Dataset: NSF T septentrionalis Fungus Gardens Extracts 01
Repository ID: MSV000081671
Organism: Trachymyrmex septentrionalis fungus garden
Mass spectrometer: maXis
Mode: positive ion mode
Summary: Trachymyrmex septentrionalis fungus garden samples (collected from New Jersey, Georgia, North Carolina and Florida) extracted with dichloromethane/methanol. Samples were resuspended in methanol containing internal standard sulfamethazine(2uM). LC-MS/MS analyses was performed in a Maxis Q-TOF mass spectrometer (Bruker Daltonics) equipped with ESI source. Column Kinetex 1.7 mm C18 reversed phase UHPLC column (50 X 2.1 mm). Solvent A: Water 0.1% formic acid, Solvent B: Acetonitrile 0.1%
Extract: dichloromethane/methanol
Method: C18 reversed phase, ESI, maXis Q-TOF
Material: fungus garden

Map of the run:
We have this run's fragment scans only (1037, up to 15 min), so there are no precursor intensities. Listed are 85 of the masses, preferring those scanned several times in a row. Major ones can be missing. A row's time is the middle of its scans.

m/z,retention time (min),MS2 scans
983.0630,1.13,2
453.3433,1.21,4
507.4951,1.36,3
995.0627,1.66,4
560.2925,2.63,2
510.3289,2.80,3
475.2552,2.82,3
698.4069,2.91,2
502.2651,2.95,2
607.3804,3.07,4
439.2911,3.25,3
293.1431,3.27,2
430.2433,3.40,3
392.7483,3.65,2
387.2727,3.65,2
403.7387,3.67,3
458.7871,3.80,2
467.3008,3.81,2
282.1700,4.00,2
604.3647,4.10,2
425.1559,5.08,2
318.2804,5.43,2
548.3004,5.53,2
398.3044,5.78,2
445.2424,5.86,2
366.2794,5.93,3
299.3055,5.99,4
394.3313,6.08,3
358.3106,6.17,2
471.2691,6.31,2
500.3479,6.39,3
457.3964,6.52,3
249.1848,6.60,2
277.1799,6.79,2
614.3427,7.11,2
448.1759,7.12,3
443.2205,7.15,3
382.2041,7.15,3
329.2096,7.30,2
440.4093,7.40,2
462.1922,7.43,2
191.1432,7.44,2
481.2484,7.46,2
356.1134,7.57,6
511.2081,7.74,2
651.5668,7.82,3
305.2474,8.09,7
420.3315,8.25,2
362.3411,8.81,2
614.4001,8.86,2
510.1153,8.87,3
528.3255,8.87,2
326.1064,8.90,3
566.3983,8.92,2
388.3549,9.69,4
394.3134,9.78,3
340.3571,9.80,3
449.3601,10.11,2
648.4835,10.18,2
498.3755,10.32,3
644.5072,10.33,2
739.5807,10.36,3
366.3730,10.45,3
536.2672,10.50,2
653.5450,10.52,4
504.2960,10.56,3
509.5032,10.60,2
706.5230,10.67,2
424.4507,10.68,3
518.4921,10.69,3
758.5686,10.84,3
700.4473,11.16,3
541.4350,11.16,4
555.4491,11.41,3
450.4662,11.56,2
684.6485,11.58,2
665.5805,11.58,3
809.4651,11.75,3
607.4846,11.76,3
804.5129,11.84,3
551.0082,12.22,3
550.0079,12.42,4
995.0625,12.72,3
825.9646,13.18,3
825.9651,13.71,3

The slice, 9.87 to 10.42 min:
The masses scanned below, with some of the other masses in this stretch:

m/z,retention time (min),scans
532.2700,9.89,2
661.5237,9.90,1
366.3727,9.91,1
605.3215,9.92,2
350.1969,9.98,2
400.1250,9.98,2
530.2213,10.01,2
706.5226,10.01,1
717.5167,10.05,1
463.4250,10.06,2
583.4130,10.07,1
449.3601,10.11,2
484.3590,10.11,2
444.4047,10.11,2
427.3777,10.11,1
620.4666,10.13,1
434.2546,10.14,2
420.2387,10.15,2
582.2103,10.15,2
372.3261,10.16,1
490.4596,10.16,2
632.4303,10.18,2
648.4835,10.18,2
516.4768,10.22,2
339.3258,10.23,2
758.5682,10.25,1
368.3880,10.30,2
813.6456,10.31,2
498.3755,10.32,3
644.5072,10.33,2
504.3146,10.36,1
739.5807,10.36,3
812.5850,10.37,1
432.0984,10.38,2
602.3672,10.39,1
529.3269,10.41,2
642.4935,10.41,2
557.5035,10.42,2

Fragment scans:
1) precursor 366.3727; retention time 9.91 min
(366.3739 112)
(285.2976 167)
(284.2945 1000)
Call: Tentatively N-cyclohexyloctadecanamide, CCCCCCCCCCCCCCCCCC(=O)NC1CCCCC1 or a related isomer (C24H47NO, [M+H]+). Confidence 0.66.
Peak formulas, by exact mass:
366.3739 = C24H48NO+ precursor
284.2945 = C18H38NO+ (C6H10 lost)

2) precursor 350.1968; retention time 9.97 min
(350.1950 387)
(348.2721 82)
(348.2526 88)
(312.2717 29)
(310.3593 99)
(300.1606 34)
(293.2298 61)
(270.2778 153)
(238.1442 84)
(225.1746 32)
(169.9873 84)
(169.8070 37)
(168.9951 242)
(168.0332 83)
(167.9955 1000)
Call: Ion formula probably C20H32NS2+. A better scan would help confirm this. Some main peaks are unassigned, so the spectrum may be mixed.

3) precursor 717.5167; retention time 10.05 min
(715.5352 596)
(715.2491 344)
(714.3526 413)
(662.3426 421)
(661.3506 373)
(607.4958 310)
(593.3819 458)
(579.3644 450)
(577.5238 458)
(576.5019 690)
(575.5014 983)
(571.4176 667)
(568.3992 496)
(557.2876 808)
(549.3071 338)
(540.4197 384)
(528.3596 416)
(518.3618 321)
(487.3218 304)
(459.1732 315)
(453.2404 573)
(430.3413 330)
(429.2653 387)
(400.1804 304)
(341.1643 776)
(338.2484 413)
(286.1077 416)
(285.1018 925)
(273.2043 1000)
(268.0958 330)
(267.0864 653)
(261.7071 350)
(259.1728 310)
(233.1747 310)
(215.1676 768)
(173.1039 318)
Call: Ion formula probably C38H74N2O8P+. This ion alone may not settle the call.

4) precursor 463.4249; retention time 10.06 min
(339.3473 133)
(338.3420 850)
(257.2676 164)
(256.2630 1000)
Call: Ion formula probably C29H55N2O2+. Confidence 0.85.
Possible structures for C29H54N2O2 [M+H]+ (probability):
N-cyclohexyl-N-(cyclohexylcarbamoyl)hexadecanamide, CCCCCCCCCCCCCCCC(=O)N(C(=O)NC1CCCCC1)C1CCCCC1: 31%
not listed: 69%
Peak formulas, by exact mass:
338.3420 = C22H44NO+ (C7H11NO lost)
256.2630 = C16H34NO+

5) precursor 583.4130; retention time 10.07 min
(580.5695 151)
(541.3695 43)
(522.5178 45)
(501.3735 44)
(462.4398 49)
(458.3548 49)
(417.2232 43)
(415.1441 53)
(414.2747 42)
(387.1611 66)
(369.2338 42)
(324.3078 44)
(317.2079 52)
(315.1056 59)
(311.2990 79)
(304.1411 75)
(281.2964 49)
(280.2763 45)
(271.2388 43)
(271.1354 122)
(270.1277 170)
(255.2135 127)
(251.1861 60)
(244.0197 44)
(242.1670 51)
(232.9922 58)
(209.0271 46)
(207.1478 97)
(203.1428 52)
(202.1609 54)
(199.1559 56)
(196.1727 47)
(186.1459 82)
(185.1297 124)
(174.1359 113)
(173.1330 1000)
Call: Ion formula probably C40H55O3+. A better scan would help confirm this. Confidence 0.83.
Possible structures (probability):
violaxanthin, CC(C=CC=C(C)C=CC12OC1(C)CC(O)CC2(C)C)=CC=CC=C(C)C=CC=C(C)C=CC12OC1(C)CC(O)CC2(C)C as [M+H-H2O]+: 22%
fritschiellaxanthin, CC(C=CC=C(C)C=CC1=C(C)C(=O)C(O)CC1(C)C)=CC=CC=C(C)C=CC=C(C)C=CC1C(C)=CC(O)CC1(C)C as [M+H]+: 4%
Flexixanthin, CC(C=CC=C(C)C=CC=C(C)C=CCC(C)(C)O)=CC=CC=C(C)C=CC=C(C)C=CC1=C(C)C(=O)C(O)CC1(C)C as [M+H]+: 3%
not listed: 71%
Peak formulas, by exact mass:
541.3695 = C37H49O3+ (C3H6 lost)
501.3735 = C35H49O2+ (C5H6O lost)
203.1428 = C14H19O+
173.1330 = C13H17+

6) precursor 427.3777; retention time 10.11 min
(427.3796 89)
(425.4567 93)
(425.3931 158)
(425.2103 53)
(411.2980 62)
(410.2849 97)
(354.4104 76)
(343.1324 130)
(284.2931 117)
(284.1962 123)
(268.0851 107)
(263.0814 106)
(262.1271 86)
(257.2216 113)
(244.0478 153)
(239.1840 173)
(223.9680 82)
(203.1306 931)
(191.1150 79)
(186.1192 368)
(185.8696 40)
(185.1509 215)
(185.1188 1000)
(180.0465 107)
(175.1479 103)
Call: The ion is C26H51O4+. A better scan would help confirm this. Some main peaks are unassigned, so the spectrum may be mixed.

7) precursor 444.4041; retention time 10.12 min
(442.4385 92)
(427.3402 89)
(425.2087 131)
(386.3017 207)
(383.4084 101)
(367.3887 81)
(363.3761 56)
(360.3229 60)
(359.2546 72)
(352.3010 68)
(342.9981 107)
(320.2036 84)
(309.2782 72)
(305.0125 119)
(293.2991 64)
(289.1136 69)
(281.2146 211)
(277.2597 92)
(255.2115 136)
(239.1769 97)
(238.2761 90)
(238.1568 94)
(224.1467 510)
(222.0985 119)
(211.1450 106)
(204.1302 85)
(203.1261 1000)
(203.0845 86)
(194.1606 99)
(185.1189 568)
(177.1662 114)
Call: Ion formula probably C26H54NO4+.

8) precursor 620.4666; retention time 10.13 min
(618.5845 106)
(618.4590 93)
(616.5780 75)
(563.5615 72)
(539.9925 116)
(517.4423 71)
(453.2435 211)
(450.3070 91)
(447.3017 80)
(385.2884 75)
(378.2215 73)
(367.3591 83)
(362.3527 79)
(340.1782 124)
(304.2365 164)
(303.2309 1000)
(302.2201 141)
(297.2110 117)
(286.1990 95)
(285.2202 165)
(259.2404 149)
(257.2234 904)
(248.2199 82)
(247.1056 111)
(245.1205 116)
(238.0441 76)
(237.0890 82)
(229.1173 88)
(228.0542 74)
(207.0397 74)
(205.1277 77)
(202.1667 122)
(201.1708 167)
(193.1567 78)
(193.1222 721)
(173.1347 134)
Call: Ion formula probably C40H62NO4+. A better scan would help confirm this.

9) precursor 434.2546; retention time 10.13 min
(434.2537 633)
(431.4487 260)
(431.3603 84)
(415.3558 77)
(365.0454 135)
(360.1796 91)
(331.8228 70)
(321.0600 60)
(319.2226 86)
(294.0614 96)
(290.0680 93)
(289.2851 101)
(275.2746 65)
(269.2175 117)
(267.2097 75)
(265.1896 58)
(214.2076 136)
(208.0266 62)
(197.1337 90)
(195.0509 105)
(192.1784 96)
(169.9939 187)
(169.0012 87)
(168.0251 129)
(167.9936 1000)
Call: Ion formula probably C24H36NO6+. A better scan would help confirm this.

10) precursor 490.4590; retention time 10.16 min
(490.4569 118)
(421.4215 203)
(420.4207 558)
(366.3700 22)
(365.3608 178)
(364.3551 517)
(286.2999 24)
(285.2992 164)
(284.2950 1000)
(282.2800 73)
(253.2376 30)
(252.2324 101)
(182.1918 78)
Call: Ion formula probably C32H60NO2+. A better scan would help confirm this. Confidence 0.68.
Peak formulas, by exact mass:
490.4569 = C32H60NO2+ precursor
420.4207 = C28H54NO+ (C4H6O lost)
284.2950 = C18H38NO+
282.2800 = C18H36NO+
252.2324 = C16H30NO+

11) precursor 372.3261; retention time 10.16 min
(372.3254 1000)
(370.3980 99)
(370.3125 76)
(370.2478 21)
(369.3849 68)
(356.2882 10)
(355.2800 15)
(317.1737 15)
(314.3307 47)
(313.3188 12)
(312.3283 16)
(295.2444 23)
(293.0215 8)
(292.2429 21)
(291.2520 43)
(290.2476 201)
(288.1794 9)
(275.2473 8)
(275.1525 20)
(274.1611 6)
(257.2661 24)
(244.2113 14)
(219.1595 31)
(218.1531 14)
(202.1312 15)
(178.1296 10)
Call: The ion is C25H42NO+. A better scan would help confirm this.

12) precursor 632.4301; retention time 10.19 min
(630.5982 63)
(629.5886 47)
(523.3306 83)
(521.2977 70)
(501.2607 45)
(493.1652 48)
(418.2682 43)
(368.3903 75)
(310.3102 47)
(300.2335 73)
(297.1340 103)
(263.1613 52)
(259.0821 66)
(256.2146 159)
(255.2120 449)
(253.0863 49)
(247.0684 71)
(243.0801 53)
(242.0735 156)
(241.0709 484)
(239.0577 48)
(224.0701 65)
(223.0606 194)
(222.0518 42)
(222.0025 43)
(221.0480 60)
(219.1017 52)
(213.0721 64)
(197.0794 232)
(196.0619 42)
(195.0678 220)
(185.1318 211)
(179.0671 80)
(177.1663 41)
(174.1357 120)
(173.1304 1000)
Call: Ion formula probably C40H58NO5+. A better scan would help confirm this. Some main peaks are unassigned, so the spectrum may be mixed.

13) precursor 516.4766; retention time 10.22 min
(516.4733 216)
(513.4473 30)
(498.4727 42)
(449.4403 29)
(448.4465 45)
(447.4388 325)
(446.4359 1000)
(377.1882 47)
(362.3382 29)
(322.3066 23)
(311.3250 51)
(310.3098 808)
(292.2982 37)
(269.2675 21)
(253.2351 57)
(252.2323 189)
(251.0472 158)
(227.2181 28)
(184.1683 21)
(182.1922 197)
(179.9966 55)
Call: Ion formula probably C34H62NO2+. A better scan would help confirm this. Confidence 0.79.
Peak formulas, by exact mass:
516.4733 = C34H62NO2+ precursor
446.4359 = C30H56NO+ (C4H6O lost)
310.3098 = C20H40NO+
252.2323 = C16H30NO+

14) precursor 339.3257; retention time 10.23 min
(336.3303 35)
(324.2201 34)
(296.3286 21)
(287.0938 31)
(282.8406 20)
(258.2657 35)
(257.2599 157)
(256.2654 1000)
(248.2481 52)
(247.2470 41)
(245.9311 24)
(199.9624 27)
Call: Ion formula probably C22H43O2+. A better scan would help confirm this. Some main peaks are unassigned, so the spectrum may be mixed.

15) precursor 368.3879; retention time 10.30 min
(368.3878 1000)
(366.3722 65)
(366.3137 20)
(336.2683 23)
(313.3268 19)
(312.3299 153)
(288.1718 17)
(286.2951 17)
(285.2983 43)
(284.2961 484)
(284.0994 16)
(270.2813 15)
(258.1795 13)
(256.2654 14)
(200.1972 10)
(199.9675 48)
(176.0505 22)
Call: The ion is C24H50NO+. A better scan would help confirm this.

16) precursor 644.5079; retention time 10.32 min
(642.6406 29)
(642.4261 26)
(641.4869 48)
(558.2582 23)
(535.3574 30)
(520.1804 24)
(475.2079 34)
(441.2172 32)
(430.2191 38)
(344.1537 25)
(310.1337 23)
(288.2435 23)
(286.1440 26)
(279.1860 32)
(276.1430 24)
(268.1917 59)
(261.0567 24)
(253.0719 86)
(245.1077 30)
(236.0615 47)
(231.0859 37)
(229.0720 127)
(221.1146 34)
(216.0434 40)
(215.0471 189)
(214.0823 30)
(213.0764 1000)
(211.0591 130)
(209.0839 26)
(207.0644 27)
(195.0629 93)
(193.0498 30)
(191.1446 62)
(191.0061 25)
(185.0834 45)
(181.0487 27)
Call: Ion formula probably C36H70NO8+. A better scan would help confirm this. Confidence 0.69.
Peak formulas, by exact mass:
268.1917 = C15H26NO3+
213.0764 = C10H13O5+
211.0591 = C10H11O5+

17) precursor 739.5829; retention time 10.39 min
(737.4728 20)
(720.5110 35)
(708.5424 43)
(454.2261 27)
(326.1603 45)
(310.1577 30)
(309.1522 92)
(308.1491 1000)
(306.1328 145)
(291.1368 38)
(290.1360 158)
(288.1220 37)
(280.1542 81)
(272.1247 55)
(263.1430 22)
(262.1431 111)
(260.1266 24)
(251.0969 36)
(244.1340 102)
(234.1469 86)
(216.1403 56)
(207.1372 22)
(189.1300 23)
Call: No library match. Formula candidates: C42H79N2O8+, score 0.37.

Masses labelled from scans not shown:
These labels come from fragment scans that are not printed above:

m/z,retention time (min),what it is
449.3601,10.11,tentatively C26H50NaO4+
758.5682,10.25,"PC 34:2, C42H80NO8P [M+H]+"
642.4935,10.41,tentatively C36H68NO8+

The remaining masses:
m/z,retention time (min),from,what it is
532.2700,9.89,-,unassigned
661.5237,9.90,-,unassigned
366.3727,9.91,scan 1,"tentatively N-cyclohexyloctadecanamide or an isomer, C24H47NO [M+H]+, usually a lab contaminant"
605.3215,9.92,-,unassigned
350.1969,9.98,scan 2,tentatively C20H32NS2+ (the spectrum may be mixed)
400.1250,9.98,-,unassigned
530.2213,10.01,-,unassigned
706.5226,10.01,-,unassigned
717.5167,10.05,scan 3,tentatively C38H74N2O8P+
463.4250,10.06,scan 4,tentatively C29H55N2O2+
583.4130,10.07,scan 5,tentatively C40H55O3+
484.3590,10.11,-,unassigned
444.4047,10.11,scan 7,tentatively C26H54NO4+
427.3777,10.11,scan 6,probably C26H51O4+ (the spectrum may be mixed)
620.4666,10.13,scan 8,tentatively C40H62NO4+
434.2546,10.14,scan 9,tentatively C24H36NO6+
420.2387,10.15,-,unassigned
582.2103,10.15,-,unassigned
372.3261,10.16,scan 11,probably C25H42NO+
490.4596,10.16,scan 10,tentatively C32H60NO2+
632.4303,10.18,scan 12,tentatively C40H58NO5+ (the spectrum may be mixed)
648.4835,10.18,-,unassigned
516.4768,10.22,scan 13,tentatively C34H62NO2+
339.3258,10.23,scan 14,tentatively C22H43O2+ (the spectrum may be mixed)
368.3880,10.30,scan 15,probably C24H50NO+
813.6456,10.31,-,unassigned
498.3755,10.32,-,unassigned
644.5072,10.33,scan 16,tentatively C36H70NO8+
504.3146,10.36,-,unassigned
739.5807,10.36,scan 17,unassigned
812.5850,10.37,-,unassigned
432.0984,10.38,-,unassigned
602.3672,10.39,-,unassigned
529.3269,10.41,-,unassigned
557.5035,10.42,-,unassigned